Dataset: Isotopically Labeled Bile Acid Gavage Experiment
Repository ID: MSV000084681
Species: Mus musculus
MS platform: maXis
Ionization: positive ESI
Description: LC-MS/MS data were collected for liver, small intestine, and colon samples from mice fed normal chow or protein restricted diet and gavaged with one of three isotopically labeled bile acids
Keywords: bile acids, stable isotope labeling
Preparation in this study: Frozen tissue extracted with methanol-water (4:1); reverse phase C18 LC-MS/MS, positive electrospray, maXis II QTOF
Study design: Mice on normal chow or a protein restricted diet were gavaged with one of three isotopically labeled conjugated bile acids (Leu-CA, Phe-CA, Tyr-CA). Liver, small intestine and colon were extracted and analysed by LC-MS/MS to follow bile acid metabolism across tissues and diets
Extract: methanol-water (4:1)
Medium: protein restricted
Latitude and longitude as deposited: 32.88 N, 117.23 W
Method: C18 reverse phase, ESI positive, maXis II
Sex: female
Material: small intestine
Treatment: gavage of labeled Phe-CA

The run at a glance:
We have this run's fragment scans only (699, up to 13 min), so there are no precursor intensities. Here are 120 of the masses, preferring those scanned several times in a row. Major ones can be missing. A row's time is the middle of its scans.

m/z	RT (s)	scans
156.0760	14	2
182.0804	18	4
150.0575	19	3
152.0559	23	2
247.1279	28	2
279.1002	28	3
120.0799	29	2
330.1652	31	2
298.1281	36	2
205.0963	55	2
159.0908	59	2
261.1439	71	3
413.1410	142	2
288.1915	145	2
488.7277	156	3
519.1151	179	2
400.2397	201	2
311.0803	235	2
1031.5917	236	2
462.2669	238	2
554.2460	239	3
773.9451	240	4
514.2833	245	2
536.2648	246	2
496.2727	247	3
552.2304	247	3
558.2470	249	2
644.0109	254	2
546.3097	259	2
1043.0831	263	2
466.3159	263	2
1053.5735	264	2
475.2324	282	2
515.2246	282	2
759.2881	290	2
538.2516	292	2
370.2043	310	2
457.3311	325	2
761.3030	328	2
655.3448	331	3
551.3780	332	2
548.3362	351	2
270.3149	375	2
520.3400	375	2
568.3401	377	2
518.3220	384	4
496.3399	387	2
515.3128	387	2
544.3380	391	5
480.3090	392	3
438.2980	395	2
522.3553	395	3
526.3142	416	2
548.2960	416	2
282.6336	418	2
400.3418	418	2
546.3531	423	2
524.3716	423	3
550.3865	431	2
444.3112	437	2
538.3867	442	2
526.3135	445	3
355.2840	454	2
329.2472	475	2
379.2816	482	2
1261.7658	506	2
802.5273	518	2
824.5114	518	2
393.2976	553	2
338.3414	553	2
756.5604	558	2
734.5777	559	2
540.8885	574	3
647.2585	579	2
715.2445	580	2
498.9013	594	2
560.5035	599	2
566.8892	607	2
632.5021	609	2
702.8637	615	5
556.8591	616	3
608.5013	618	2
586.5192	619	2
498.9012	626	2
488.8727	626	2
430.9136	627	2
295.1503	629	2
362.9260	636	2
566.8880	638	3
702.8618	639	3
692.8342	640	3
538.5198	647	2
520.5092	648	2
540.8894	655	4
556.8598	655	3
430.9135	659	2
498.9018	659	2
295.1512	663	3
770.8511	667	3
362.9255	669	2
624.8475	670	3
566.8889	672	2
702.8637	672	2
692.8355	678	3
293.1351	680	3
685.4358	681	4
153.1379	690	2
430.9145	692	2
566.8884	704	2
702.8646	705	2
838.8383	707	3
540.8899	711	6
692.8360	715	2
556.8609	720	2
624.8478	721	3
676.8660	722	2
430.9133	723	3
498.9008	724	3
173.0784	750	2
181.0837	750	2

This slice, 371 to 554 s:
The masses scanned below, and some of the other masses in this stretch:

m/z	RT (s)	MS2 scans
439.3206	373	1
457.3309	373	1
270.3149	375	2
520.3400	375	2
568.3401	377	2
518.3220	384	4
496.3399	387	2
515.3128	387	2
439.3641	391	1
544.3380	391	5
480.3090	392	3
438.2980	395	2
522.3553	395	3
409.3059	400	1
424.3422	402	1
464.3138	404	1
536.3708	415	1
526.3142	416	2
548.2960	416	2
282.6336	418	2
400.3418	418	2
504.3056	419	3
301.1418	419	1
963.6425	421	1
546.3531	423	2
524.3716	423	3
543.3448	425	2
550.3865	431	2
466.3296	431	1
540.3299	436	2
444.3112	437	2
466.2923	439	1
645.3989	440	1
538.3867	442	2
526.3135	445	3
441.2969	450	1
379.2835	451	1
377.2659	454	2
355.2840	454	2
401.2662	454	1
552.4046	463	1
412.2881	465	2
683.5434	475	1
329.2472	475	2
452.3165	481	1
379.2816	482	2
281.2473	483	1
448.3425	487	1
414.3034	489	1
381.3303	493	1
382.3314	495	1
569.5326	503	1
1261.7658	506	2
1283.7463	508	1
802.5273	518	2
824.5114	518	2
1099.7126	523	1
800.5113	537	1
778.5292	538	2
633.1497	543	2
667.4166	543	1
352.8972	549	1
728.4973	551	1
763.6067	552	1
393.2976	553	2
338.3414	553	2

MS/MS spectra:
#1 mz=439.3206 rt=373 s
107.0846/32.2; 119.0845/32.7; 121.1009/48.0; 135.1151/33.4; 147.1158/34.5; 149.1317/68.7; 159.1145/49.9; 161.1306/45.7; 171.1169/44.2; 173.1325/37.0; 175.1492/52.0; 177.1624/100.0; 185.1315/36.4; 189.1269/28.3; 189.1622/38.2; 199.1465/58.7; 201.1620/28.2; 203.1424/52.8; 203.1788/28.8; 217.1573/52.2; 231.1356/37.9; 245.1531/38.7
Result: The ion is C29H43O3+. Confidence 1.00.
Annotated peaks:
107.0846: C8H11+
119.0845: C9H11+
121.1009: C9H13+
135.1151: C10H15+
147.1158: C11H15+
149.1317: C11H17+
161.1306: C12H17+
177.1624: C13H21+
185.1315: C14H17+
189.1269: C13H17O+
189.1622: C14H21+
199.1465: C15H19+
201.1620: C15H21+
203.1424: C14H19O+
203.1788: C15H23+
217.1573: C15H21O+
231.1356: C15H19O2+
245.1531: C16H21O2+ loss of C13H22O

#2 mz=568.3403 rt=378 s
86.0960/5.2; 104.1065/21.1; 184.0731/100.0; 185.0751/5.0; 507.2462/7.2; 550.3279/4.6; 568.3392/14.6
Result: Likely the lipid LPC 22:6 (C30H50NO7P, [M+H]+). Confidence 0.83.
Annotated peaks:
86.0960: C5H12N+
104.1065: C5H14NO+
184.0731: C5H15NO4P+
550.3279: C30H49NO6P+ loss of H2O
568.3392: C30H51NO7P+ (precursor)

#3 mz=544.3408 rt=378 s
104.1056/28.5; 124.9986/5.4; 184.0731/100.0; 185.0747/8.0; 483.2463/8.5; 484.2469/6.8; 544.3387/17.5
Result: Likely the lipid LPC 20:4 (C28H50NO7P, [M+H]+). Confidence 0.88.
Annotated peaks:
104.1056: C5H14NO+
124.9986: C2H6O4P+
184.0731: C5H15NO4P+
544.3387: C28H51NO7P+ (precursor)

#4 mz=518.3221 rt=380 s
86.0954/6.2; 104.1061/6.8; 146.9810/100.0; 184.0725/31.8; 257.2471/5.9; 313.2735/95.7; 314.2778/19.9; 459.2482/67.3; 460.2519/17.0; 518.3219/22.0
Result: A weak lead: LPC 16:0, C24H50NO7P, [M+Na]+. Confidence 0.70.
Annotated peaks:
86.0954: C5H12N+
104.1061: C5H14NO+
146.9810: C2H5NaO4P+
257.2471: C16H33O2+
518.3219: C24H50NNaO7P+ (precursor)

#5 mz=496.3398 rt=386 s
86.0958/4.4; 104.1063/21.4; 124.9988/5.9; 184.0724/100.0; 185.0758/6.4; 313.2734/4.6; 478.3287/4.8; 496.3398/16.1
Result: Elutes with scan 4, and together they fit one molecule, C24H50NO7P, as [M+Na]+ there and [M+H]+ here. lysophosphatidylcholine; LPC 16:0; C24H50NO7P; [M+H]+.
Annotated peaks:
86.0958: C5H12N+
104.1063: C5H14NO+
124.9988: C2H6O4P+
184.0724: C5H15NO4P+
496.3398: C24H51NO7P+ (precursor)

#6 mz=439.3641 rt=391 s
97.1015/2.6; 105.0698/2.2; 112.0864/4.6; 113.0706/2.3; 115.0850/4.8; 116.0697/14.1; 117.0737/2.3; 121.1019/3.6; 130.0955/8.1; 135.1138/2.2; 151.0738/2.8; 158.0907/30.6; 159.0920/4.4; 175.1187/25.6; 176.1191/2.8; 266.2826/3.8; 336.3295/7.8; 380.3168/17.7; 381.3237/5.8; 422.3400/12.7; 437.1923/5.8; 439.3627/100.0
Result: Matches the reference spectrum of FA 18:1 amide of arginine: C24H46N4O3, ion [M+H]+. (N-acyl amide).
Annotated peaks:
97.1015: C7H13+
112.0864: C5H10N3+
113.0706: C5H9N2O+
115.0850: C5H11N2O+
116.0697: C5H10NO2+
158.0907: C6H12N3O2+
175.1187: C6H15N4O2+
439.3627: C24H47N4O3+ (precursor)

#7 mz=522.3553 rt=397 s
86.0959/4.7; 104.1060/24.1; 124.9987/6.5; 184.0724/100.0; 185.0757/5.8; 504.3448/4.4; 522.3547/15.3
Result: LPC 18:1, C26H52NO7P, [M+H]+; lysophosphatidylcholine by its class-specific fragments. Double-bond position and branching are not determined.
Annotated peaks:
86.0959: C5H12N+
104.1060: C5H14NO+
124.9987: C2H6O4P+
184.0724: C5H15NO4P+
522.3547: C26H53NO7P+ (precursor)

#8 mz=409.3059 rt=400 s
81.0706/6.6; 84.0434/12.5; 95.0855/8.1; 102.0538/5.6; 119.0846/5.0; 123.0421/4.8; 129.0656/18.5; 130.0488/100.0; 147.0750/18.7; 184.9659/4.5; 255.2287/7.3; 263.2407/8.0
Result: A weak lead: FA 18:2 amide of glutamine, C23H40N2O4, [M+H]+. Confidence 0.53.
Annotated peaks:
84.0434: C4H6NO+
95.0855: C7H11+
102.0538: C4H8NO2+
119.0846: C9H11+
129.0656: C5H9N2O2+
130.0488: C5H8NO3+
147.0750: C5H11N2O3+

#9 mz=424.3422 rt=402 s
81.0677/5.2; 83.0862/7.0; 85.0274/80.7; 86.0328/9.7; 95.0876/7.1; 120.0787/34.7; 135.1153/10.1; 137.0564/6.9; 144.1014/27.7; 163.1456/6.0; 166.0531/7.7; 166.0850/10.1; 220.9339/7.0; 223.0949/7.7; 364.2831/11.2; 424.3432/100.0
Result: Low-mass fragments fit 144.1014 C7H14NO2+, 135.1153 C10H15+, 85.0274 C4H5O2+. No formula scored well. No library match.

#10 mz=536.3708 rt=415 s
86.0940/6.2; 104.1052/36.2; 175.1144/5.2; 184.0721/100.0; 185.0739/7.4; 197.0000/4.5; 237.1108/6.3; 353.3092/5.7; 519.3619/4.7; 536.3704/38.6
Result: Fragments are those of a lysophosphatidylcholine. Mass fits LPC 19:1, C27H54NO7P, as [M+H]+.
Annotated peaks:
184.0721: C5H15NO4P+
237.1108: C13H17O4+
536.3704: C27H55NO7P+ (precursor)

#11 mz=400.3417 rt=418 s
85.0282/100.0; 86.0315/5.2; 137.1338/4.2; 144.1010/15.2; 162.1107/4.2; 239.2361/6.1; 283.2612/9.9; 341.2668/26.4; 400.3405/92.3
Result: Level 3: CAR 16:0 | C23H45NO4 | [M+H]+.
Annotated peaks:
85.0282: C4H5O2+
144.1010: C7H14NO2+
162.1107: C7H16NO3+
239.2361: C16H31O+ loss of C7H15NO3
283.2612: C18H35O2+ loss of C5H11NO2
341.2668: C20H37O4+ loss of C3H9N
400.3405: C23H46NO4+ (precursor)

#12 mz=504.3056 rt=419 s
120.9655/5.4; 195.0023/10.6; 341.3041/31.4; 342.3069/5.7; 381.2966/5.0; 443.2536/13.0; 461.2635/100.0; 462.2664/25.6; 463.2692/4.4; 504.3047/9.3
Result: LPE 18:0, C23H48NO7P, [M+Na]+ (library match). Branching and the place of the chain on the backbone are not determined. Belongs to lysophosphatidylethanolamine.
Annotated peaks:
195.0023: C3H9NaO6P+
341.3041: C21H41O3+ loss of C2H7NNaO4P
381.2966: C21H42NaO4+ loss of C2H6NO3P
504.3047: C23H48NNaO7P+ (precursor)

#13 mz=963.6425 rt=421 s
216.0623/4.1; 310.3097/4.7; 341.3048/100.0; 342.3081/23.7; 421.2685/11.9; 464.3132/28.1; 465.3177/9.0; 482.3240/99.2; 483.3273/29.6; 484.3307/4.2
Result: Comes out with scan 12, and the two masses fit one molecule, C23H48NO7P, as [M+Na]+ there and [2M+H]+ here. The ion is then C46H97N2O14P2+.
Annotated peaks:
216.0623: C5H15NO6P+
310.3097: C20H40NO+
464.3132: C30H42NO3+
482.3240: C30H44NO4+

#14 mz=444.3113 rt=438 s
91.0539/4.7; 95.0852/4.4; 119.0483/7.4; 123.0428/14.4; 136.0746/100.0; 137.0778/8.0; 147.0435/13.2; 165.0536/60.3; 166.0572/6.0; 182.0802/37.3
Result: C27H41NO4, seen as [M+H]+: FA 18:2 amide of tyrosine. Belongs to N-acyl amide.
Annotated peaks:
91.0539: C7H7+
95.0852: C7H11+
119.0483: C8H7O+
123.0428: C7H7O2+
136.0746: C8H10NO+
147.0435: C9H7O2+
165.0536: C9H9O3+
182.0802: C9H12NO3+

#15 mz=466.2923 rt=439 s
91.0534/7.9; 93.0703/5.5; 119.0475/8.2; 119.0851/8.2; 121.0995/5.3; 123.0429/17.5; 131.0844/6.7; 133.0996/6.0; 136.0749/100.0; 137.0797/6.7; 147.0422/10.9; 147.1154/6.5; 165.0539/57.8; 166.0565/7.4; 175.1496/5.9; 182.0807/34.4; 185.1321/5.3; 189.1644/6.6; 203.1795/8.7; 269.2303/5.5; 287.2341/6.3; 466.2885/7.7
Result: Elutes with scan 14, and together they fit one molecule, C27H41NO4, as [M+H]+ there and [M+Na]+ here. Without that clue: Likely the lipid FA 20:5 amide of tyrosine (C29H39NO4, [M+H]+). Confidence 0.75.
Annotated peaks:
91.0534: C7H7+
119.0475: C8H7O+
119.0851: C9H11+
121.0995: C9H13+
123.0429: C7H7O2+
131.0844: C10H11+
133.0996: C10H13+
136.0749: C8H10NO+
147.0422: C9H7O2+
147.1154: C11H15+
165.0539: C9H9O3+
182.0807: C9H12NO3+
185.1321: C14H17+
287.2341: C20H31O+ loss of C9H9NO3
466.2885: C29H40NO4+ (precursor)

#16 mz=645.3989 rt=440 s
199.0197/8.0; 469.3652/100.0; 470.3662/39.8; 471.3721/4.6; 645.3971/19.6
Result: Likely formula C35H58O9 ([M+Na]+, ion C35H58NaO9+). Confidence 0.97.
Annotated peaks:
199.0197: C6H8NaO6+
469.3652: C31H49O3+ loss of C4H9NaO6
645.3971: C35H58NaO9+ (precursor)

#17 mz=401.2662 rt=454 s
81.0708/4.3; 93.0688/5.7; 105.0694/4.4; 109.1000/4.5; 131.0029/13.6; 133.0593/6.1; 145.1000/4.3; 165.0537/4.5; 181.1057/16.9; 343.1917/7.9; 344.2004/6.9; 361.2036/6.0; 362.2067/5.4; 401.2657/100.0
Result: The ion is C23H38NaO4+. Another ion of the same compound would help confirm this.

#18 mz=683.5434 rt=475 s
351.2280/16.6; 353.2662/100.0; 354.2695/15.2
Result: The ion is C38H76NaO8+. Confidence 0.95.
Annotated peaks:
353.2662: C21H37O4+

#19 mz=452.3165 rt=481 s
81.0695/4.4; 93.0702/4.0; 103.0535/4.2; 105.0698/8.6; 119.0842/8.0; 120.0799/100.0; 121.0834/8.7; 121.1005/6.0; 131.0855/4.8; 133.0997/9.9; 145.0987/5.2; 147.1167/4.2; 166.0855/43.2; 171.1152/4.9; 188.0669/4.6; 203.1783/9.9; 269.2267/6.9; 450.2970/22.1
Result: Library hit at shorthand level: FA 20:4 amide of phenylalanine | C29H41NO3 | [M+H]+. (N-acyl amide).
Annotated peaks:
81.0695: C6H9+
93.0702: C7H9+
103.0535: C8H7+
105.0698: C8H9+
119.0842: C9H11+
120.0799: C8H10N+
131.0855: C10H11+
133.0997: C10H13+
147.1167: C11H15+
166.0855: C9H12NO2+
171.1152: C13H15+
203.1783: C15H23+

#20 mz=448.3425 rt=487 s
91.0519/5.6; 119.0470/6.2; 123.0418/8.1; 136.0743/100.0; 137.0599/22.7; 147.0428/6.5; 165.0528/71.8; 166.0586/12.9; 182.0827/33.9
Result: C27H45NO4, [M+H]+, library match (level 2). SMILES CCCCCCCCCCCCCCCCCC(=O)NC(Cc1ccc(O)cc1)C(=O)O The spectrum does not place double bonds or branches.
Annotated peaks:
136.0743: C8H10NO+
147.0428: C9H7O2+
165.0528: C9H9O3+

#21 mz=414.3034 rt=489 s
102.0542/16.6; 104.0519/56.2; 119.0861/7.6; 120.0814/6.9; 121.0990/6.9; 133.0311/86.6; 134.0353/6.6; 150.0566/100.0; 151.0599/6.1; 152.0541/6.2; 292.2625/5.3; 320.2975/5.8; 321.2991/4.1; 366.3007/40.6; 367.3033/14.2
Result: FA 18:1 amide of methionine, C23H43NO3S, [M+H]+ (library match). Compound class: N-acyl amide.
Annotated peaks:
102.0542: C4H8NO2+
104.0519: C4H10NS+
133.0311: C5H9O2S+
150.0566: C5H12NO2S+
292.2625: C19H34NO+ loss of C4H10O2S

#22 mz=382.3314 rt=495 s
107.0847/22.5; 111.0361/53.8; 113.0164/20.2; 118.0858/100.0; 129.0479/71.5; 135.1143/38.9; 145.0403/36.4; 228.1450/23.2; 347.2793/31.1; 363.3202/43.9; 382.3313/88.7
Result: A weak lead: FA 18:1 amide of valine, C23H43NO3, [M+H]+.

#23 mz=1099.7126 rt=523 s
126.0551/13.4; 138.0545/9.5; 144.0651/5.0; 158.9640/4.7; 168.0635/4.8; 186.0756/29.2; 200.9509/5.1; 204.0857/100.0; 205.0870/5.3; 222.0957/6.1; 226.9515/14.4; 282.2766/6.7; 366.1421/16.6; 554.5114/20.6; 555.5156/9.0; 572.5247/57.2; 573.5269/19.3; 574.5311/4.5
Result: Likely formula C54H102N2O20 ([M+H]+, ion C54H103N2O20+). Confidence 0.71.
Annotated peaks:
126.0551: C6H8NO2+
138.0545: C7H8NO2+
144.0651: C6H10NO3+
168.0635: C8H10NO3+
186.0756: C8H12NO4+
204.0857: C8H14NO5+
222.0957: C8H16NO6+
282.2766: C18H36NO+

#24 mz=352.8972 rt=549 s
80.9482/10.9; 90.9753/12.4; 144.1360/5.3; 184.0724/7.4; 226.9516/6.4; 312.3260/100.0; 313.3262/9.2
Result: Likely inorganic or metal-containing ion. Confidence 0.80.

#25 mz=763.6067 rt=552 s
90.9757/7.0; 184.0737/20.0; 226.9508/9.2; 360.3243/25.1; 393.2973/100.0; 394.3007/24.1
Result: Best ion formula, uncertain: C44H84NaO8+. Another ion of the same compound would help confirm this. Confidence 0.69.
Annotated peaks:
393.2973: C24H41O4+

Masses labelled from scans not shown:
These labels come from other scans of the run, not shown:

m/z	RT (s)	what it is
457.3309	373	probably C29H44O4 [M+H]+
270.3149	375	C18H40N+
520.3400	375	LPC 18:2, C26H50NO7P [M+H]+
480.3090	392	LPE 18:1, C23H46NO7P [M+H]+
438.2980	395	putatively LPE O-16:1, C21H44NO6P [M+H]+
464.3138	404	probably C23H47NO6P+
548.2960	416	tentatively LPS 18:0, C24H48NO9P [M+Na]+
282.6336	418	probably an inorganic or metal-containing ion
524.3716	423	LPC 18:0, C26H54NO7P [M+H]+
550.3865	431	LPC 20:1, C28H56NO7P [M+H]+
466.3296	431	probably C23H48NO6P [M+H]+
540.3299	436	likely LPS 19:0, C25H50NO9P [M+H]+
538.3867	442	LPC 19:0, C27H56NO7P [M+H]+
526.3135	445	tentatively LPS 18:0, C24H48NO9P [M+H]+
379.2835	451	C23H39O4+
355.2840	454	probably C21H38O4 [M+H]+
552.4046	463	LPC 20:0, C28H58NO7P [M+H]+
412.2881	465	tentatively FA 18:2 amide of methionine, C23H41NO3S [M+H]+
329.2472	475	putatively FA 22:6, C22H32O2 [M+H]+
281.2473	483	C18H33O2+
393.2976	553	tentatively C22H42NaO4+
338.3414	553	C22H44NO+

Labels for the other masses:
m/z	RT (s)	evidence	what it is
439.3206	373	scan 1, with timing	probably [M+H-H2O]+ of the molecule that gives 457.3309 (C29H44O4)
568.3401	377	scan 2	likely LPC 22:6, C30H50NO7P [M+H]+
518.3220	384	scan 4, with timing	probably [M+Na]+ of the molecule that gives 496.3399 (LPC 16:0)
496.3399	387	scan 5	LPC 16:0, C24H50NO7P [M+H]+
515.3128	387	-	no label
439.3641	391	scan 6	putatively FA 18:1 amide of arginine, C24H46N4O3 [M+H]+
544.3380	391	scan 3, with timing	likely LPC 20:4, C28H50NO7P [M+H]+, though it may just be [M+Na]+ of the molecule that gives 522.3553 (LPC 18:1)
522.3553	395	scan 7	LPC 18:1, C26H52NO7P [M+H]+
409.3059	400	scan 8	tentatively FA 18:2 amide of glutamine, C23H40N2O4 [M+H]+
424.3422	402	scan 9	no label
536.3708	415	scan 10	LPC 19:1, C27H54NO7P [M+H]+
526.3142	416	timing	probably [M+H]+ of the molecule that gives 548.2960 (tentatively LPS 18:0)
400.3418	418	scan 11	CAR 16:0, C23H45NO4 [M+H]+
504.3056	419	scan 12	putatively LPE 18:0, C23H48NO7P [M+Na]+
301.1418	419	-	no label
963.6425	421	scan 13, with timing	probably [2M+H]+ of the molecule that gives 504.3056 (putatively LPE 18:0)
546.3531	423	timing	probably [M+Na]+ of the molecule that gives 524.3716 (LPC 18:0)
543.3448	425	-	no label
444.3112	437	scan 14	putatively FA 18:2 amide of tyrosine, C27H41NO4 [M+H]+
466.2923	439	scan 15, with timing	likely FA 20:5 amide of tyrosine, C29H39NO4 [M+H]+, though it may just be [M+Na]+ of the molecule that gives 444.3112 (putatively FA 18:2 amide of tyrosine)
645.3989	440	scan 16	probably C35H58O9 [M+Na]+
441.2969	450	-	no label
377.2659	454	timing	probably [M+Na]+ of the molecule that gives 355.2840 (C21H38O4)
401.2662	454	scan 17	probably C23H38NaO4+
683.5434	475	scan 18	C38H76NaO8+
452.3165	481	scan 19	putatively FA 20:4 amide of phenylalanine, C29H41NO3 [M+H]+
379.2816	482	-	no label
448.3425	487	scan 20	putatively CCCCCCCCCCCCCCCCCC(=O)NC(Cc1ccc(O)cc1)C(=O)O or an isomer, C27H45NO4 [M+H]+
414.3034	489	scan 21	putatively FA 18:1 amide of methionine, C23H43NO3S [M+H]+
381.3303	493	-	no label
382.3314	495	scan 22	tentatively FA 18:1 amide of valine, C23H43NO3 [M+H]+
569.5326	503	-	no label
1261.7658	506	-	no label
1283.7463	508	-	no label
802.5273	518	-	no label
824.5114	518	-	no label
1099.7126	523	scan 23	probably C54H102N2O20 [M+H]+
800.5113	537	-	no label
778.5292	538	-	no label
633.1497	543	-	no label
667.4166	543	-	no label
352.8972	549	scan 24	probably an inorganic or metal-containing ion
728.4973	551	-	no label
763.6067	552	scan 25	tentatively C44H84NaO8+

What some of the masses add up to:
- At 373 s, 2 masses probably come from one molecule, C29H44O4: 457.3309 [M+H]+ and 439.3206 [M+H-H2O]+.
- At 387 s, 2 masses probably come from one molecule, LPC 16:0 (C24H50NO7P): 496.3399 [M+H]+ and 518.3220 [M+Na]+.
- At 416 s, 2 masses probably come from one molecule, tentatively LPS 18:0 (C24H48NO9P): 548.2960 [M+Na]+ and 526.3142 [M+H]+.
- At 419 s, 2 masses probably come from one molecule, putatively LPE 18:0 (C23H48NO7P): 504.3056 [M+Na]+ and 963.6425 [2M+H]+.
- At 423 s, 2 masses probably come from one molecule, LPC 18:0 (C26H54NO7P): 524.3716 [M+H]+ and 546.3531 [M+Na]+.
- At 454 s, 2 masses probably come from one molecule, C21H38O4: 355.2840 [M+H]+ and 377.2659 [M+Na]+.